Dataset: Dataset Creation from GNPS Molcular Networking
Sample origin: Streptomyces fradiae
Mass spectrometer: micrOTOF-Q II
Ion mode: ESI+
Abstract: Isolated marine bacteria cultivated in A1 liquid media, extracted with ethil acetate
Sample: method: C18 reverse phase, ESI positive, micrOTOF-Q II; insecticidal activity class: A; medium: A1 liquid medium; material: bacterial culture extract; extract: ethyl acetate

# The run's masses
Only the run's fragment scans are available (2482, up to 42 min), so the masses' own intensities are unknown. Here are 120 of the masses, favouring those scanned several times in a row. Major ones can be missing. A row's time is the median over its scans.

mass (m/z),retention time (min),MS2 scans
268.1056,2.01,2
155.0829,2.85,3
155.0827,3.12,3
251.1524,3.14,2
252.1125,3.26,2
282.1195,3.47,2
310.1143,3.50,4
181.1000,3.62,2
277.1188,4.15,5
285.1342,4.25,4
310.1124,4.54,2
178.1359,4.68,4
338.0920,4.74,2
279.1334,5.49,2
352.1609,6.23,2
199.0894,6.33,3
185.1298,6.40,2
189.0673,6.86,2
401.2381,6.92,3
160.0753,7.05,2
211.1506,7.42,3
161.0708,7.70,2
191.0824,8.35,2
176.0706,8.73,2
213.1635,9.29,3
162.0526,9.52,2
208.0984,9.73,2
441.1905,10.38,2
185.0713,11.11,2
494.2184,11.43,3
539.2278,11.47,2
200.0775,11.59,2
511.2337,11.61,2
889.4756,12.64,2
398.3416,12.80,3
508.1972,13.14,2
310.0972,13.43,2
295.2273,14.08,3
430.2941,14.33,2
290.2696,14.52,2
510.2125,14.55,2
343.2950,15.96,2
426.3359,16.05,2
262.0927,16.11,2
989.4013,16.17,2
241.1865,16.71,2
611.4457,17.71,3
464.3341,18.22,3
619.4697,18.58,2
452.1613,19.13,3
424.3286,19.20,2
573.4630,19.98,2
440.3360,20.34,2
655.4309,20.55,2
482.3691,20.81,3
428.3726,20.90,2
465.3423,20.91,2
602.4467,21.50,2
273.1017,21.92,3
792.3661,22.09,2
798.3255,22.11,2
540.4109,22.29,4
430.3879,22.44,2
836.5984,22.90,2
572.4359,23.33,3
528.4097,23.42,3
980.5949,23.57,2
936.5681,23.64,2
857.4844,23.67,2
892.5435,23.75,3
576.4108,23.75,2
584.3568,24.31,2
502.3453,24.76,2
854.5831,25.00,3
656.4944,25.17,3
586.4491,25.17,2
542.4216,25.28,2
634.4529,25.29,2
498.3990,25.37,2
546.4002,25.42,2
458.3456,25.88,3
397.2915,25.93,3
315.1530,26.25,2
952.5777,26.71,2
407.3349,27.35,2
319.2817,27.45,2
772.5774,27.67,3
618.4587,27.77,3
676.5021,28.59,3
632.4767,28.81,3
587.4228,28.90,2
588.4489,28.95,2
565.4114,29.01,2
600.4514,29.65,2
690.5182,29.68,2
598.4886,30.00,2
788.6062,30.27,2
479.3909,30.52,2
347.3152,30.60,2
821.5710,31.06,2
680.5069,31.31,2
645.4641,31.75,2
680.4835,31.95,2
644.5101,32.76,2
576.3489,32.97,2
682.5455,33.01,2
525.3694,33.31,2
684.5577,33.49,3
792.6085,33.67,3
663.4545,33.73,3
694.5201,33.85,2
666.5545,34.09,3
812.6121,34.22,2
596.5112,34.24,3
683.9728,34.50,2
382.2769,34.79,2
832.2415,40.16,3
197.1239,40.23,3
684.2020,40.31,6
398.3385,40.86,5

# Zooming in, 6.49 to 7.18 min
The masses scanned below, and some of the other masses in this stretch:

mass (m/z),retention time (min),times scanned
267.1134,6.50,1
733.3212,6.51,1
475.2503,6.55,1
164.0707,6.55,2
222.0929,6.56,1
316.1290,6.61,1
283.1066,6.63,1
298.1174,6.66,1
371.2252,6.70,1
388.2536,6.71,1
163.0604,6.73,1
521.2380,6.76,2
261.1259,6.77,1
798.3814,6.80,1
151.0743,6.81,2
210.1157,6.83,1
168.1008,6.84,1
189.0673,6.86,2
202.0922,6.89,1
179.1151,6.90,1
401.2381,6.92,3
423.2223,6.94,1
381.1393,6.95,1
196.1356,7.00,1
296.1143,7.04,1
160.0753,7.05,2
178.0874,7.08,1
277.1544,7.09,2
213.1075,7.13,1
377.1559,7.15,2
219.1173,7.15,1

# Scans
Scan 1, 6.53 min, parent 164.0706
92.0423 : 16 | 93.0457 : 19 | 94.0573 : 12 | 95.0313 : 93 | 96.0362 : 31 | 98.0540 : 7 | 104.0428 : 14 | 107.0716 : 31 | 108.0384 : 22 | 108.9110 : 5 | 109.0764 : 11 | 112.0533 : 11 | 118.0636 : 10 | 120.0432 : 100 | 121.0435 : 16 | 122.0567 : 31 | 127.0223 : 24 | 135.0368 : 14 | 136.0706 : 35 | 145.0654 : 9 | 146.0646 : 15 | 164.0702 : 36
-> C9H10NO2+; most likely C9H9NO2 as [M+H]+. No structure assigned. Much of the strong signal is not assigned to this ion.

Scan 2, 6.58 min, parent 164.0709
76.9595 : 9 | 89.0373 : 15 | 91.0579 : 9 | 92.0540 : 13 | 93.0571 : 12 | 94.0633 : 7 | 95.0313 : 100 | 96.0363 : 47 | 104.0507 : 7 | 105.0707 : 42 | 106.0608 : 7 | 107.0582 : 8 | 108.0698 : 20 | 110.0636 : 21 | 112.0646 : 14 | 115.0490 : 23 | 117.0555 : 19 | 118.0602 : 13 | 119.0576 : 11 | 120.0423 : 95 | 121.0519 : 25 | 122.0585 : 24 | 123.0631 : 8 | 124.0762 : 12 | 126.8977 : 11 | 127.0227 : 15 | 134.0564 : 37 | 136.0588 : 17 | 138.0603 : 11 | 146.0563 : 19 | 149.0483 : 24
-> C9H10NO2+; most likely C9H9NO2 as [M+H]+. No structure assigned. Much of the strong signal is not assigned to this ion.

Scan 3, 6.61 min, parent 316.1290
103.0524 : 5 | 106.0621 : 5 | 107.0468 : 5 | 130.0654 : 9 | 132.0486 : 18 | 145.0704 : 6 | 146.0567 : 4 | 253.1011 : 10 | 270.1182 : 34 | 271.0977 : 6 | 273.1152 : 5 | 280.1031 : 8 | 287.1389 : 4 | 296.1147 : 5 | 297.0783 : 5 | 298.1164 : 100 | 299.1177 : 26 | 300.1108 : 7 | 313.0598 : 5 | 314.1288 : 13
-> Composition C16H18N3O4+; not identified further. A better scan would help confirm this.

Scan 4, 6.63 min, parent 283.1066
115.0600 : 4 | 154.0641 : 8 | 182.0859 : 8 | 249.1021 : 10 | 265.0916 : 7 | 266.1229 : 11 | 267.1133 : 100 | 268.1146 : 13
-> Best ion formula, uncertain: C16H15N2O3+. A better scan would help confirm this.

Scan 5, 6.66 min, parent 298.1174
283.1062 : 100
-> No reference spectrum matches. Tentative formulas, best first: C16H16N3O3+, score 0.59. If right, neutral C16H15N3O3, [M+H]+.

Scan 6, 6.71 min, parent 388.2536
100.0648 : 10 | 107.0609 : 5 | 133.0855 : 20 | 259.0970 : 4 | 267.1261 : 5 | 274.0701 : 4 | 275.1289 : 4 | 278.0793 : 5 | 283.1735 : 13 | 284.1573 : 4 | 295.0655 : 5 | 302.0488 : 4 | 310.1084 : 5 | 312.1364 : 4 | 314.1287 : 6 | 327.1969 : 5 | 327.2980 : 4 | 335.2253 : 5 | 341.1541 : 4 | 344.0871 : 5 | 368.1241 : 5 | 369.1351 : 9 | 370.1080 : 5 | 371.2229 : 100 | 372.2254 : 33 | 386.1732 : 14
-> Composition C16H38NO9+; not identified further. Likely class: Organooxygen compounds. A better scan would help confirm this.
Peak formulas, by exact mass:
m/z 371.2229 C16H35O9+ loss of NH3
m/z 327.1969 C14H31O8+ loss of C2H7NO
m/z 283.1735 C12H27O7+
m/z 133.0855 C6H13O3+

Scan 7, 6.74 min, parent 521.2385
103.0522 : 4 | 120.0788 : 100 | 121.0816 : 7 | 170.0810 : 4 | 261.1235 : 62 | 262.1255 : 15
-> Composition C28H33N4O6+; not identified further. Likely class: Carboxylic acids and derivatives.
Peak formulas, by exact mass:
m/z 170.0810 C8H12NO3+
m/z 120.0788 C8H10N+
m/z 103.0522 C8H7+

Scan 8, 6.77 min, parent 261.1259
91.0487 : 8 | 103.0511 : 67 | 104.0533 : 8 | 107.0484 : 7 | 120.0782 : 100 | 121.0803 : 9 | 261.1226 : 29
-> Best ion formula, uncertain: C14H17N2O3+.
Peak formulas, by exact mass:
m/z 261.1226 C14H17N2O3+ precursor
m/z 107.0484 C7H7O+
m/z 103.0511 C3H7N2O2+
m/z 91.0487 C2H7N2O2+

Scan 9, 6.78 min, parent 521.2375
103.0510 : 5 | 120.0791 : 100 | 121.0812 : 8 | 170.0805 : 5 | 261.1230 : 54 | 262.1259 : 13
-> Composition C28H33N4O6+; not identified further. Likely class: Carboxylic acids and derivatives.
Peak formulas, by exact mass:
m/z 170.0805 C8H12NO3+
m/z 120.0791 C8H10N+
m/z 103.0510 C3H7N2O2+

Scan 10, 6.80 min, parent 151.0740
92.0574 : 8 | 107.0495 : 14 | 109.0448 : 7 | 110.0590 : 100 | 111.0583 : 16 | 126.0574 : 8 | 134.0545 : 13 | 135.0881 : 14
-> Best ion formula, uncertain: C9H11O2+. A better scan would help confirm this. Much of the strong signal is not assigned to this ion.

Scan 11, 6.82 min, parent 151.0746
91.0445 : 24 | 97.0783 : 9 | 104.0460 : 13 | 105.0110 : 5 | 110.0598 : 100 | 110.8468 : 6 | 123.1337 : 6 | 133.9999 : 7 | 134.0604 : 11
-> Best ion formula, uncertain: C9H11O2+. A better scan would help confirm this. Much of the strong signal is not assigned to this ion.

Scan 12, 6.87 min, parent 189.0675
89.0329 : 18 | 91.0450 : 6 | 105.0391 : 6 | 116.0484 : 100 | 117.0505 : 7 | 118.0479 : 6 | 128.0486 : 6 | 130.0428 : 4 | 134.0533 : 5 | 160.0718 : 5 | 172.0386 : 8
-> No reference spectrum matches. Tentative formulas, best first: C10H9N2O2+, score 0.77. If right, neutral C10H8N2O2, [M+H]+. Assuming C10H9N2O2+: fragment formulas: 172.0386 C10H6NO2+, 128.0486 C9H6N+, 116.0484 C8H6N+, 89.0329 C2H5N2O2+.

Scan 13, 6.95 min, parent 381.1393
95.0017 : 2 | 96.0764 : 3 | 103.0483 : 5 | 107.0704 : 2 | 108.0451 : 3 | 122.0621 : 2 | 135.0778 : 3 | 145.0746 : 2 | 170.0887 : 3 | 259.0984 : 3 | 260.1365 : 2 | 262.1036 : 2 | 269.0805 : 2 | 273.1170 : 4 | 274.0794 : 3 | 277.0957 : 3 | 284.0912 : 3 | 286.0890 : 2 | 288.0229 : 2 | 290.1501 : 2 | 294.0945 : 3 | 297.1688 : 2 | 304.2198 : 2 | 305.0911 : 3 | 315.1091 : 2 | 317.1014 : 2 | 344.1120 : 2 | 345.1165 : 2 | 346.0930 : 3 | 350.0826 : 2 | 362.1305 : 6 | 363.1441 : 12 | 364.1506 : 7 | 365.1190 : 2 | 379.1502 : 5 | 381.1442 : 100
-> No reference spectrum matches. No formula scored well. Mass differences fit 2 H2O to 345.1165. By mass alone: 103.0483 C3H7N2O2+.

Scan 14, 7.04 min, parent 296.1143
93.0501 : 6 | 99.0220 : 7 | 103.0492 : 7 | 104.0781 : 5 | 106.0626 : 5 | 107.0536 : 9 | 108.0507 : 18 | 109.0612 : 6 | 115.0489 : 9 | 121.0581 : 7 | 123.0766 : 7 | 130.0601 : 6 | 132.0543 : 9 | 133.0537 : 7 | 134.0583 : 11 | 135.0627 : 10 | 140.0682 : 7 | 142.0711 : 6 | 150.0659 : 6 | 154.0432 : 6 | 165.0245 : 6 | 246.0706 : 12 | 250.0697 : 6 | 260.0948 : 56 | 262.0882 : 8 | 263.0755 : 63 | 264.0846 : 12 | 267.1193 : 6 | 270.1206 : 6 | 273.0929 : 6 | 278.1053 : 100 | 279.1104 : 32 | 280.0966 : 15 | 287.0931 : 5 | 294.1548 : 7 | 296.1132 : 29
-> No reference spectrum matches. No formula scored well. Mass differences fit CH4O to 264.0846, C6H10O5 to 134.0583.

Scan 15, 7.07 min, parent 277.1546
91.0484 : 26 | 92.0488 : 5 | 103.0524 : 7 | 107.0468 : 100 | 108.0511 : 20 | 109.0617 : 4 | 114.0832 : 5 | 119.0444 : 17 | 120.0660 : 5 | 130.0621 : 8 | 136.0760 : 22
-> Likely Cyclo(Tyr-Leu), CC(C)CC1NC(=O)C(Cc2ccc(O)cc2)NC1=O or a close isomer (C15H20N2O3, [M+H]+). Likely class: Carboxylic acids and derivatives.
Chance of each structure for C15H20N2O3 [M+H]+:
32% Cyclo(Tyr-Leu), CC(C)CC1NC(=O)C(Cc2ccc(O)cc2)NC1=O
14% CCC(C)C1NC(=O)C(Cc2ccc(O)cc2)NC1=O
54% other
Peak formulas, by exact mass:
m/z 136.0760 C8H10NO+
m/z 120.0660 C4H10NO3+
m/z 119.0444 C3H7N2O3+
m/z 109.0617 C2H9N2O3+
m/z 107.0468 C7H7O+
m/z 103.0524 C8H7+
m/z 91.0484 C2H7N2O2+

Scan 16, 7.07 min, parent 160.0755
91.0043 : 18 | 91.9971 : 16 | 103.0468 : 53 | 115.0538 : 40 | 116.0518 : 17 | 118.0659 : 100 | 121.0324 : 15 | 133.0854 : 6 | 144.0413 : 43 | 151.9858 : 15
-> C10H10NO+; most likely C10H9NO as [M+H]+. No structure assigned.
Chance of each structure for C10H9NO [M+H]+:
14% 3-Acetylindole, CC(=O)c1c[nH]c2ccccc12
86% other
Peak formulas, by exact mass:
m/z 118.0659 C8H8N+ loss of C2H2O
m/z 115.0538 C9H7+ loss of CH3NO

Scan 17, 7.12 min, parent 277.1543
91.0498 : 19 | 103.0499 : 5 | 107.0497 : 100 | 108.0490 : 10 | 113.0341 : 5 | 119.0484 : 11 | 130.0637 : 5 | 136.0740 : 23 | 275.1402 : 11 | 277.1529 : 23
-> Tentative: Cyclo(Tyr-Leu) (C15H20N2O3, [M+H]+), CC(C)CC1NC(=O)C(Cc2ccc(O)cc2)NC1=O, or a close isomer.
Peak formulas, by exact mass:
m/z 277.1529 C15H21N2O3+ precursor
m/z 136.0740 C8H10NO+
m/z 119.0484 C8H7O+
m/z 113.0341 C4H5N2O2+
m/z 107.0497 C7H7O+
m/z 103.0499 C3H7N2O2+
m/z 91.0498 C2H7N2O2+

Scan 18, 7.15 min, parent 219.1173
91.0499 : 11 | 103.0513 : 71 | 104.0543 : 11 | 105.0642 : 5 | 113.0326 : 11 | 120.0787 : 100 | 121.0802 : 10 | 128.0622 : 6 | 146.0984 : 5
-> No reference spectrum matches. Tentative formulas, best first: C9H19N2O2S+, score 0.38.

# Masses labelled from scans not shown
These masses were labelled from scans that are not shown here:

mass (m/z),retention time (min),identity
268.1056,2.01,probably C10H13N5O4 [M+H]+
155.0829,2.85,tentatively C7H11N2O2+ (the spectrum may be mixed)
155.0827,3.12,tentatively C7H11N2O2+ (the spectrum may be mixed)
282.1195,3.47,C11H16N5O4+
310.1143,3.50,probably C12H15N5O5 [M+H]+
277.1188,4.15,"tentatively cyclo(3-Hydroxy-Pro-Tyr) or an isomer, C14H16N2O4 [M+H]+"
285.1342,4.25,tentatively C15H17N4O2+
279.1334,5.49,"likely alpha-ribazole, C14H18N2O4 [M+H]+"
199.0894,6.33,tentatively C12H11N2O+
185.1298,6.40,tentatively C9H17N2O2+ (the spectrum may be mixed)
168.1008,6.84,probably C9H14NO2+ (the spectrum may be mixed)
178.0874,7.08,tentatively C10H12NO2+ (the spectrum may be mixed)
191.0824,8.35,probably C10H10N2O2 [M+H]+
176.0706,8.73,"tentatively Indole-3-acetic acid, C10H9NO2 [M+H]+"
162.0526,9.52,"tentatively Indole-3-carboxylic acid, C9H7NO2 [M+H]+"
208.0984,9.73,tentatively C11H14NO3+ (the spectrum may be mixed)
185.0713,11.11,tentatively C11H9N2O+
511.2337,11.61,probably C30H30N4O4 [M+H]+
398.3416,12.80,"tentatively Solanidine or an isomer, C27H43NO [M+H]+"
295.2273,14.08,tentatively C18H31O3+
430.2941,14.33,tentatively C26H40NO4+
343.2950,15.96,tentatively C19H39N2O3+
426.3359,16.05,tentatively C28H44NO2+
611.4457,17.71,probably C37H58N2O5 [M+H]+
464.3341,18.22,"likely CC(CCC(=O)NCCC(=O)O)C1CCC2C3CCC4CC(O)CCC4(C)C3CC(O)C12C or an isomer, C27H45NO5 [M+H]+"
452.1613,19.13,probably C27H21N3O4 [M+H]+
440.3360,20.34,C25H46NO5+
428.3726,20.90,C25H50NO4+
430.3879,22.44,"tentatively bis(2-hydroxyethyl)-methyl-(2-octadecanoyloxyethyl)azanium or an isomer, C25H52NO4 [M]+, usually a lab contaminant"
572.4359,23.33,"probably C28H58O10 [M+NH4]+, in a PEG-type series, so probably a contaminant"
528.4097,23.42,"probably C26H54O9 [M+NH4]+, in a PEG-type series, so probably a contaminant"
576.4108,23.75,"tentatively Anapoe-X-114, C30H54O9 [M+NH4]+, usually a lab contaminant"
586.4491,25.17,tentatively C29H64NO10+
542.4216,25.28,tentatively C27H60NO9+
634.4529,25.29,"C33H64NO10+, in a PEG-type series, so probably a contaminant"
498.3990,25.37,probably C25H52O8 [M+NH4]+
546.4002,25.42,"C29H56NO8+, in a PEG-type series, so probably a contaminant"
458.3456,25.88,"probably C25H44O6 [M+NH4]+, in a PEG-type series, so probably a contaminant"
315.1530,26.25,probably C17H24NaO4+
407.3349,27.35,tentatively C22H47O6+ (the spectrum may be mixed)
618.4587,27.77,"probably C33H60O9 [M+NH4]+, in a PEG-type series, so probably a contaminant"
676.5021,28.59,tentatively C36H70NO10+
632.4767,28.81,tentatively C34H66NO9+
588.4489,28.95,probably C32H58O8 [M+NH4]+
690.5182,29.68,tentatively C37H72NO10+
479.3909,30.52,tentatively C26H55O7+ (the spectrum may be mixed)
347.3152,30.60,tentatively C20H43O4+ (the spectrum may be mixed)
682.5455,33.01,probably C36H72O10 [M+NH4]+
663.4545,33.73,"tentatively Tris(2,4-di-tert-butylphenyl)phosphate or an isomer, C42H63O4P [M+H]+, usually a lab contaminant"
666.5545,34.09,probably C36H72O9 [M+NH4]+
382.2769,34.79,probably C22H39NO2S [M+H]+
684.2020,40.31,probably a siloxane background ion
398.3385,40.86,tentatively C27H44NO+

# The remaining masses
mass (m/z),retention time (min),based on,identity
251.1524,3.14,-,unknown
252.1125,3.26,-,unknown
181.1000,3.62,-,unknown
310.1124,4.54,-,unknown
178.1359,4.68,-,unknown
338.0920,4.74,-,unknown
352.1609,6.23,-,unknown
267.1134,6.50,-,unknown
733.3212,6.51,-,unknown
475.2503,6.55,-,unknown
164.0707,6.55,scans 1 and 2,probably C9H9NO2 [M+H]+ (the spectrum may be mixed)
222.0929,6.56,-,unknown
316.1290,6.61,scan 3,probably C16H18N3O4+
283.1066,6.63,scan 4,tentatively C16H15N2O3+
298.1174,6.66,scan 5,unknown
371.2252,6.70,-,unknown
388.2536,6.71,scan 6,probably C16H38NO9+
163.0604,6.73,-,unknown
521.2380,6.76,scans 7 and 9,C28H33N4O6+
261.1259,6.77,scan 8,tentatively C14H17N2O3+
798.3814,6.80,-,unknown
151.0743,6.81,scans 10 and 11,tentatively C9H11O2+ (the spectrum may be mixed)
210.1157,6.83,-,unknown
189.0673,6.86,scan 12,unknown
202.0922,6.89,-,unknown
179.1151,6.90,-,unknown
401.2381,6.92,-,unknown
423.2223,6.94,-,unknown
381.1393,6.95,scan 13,unknown
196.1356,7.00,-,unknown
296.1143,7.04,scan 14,unknown
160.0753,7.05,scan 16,probably C10H9NO [M+H]+
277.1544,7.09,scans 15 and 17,"likely Cyclo(Tyr-Leu) or an isomer, C15H20N2O3 [M+H]+"
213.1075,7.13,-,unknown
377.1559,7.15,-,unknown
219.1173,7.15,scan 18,unknown
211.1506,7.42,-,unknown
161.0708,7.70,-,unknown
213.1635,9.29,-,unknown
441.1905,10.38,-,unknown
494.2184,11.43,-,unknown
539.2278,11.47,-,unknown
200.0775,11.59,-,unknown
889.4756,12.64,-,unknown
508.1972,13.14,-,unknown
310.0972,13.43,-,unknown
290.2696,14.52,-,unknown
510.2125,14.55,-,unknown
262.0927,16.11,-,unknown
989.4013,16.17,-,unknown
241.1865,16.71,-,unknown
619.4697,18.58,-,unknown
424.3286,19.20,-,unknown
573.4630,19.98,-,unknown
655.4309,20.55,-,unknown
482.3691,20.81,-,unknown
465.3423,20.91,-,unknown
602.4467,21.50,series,"probably an ethoxylated polymer, in a series 44.026 Da apart in neutral mass"
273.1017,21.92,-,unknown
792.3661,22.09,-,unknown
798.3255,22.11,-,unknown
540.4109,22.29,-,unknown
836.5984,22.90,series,"probably an ethoxylated polymer, in a series 44.026 Da apart in neutral mass"
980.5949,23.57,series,"probably an ethoxylated polymer, in a series 44.026 Da apart in neutral mass"
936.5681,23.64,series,"probably an ethoxylated polymer, in a series 44.026 Da apart in neutral mass"
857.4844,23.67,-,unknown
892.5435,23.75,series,"probably an ethoxylated polymer, in a series 44.026 Da apart in neutral mass"
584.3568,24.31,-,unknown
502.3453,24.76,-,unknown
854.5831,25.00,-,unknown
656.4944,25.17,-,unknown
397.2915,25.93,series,"probably an ethoxylated polymer, in a series 44.026 Da apart in neutral mass"
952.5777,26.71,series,"probably an ethoxylated polymer, in a series 44.026 Da apart in neutral mass"
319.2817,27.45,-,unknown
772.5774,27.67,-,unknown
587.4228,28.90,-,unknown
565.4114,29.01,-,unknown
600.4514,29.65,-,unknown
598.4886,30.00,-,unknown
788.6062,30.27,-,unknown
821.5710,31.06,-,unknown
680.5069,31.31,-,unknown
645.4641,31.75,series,"probably an ethoxylated polymer, in a series 44.026 Da apart in neutral mass"
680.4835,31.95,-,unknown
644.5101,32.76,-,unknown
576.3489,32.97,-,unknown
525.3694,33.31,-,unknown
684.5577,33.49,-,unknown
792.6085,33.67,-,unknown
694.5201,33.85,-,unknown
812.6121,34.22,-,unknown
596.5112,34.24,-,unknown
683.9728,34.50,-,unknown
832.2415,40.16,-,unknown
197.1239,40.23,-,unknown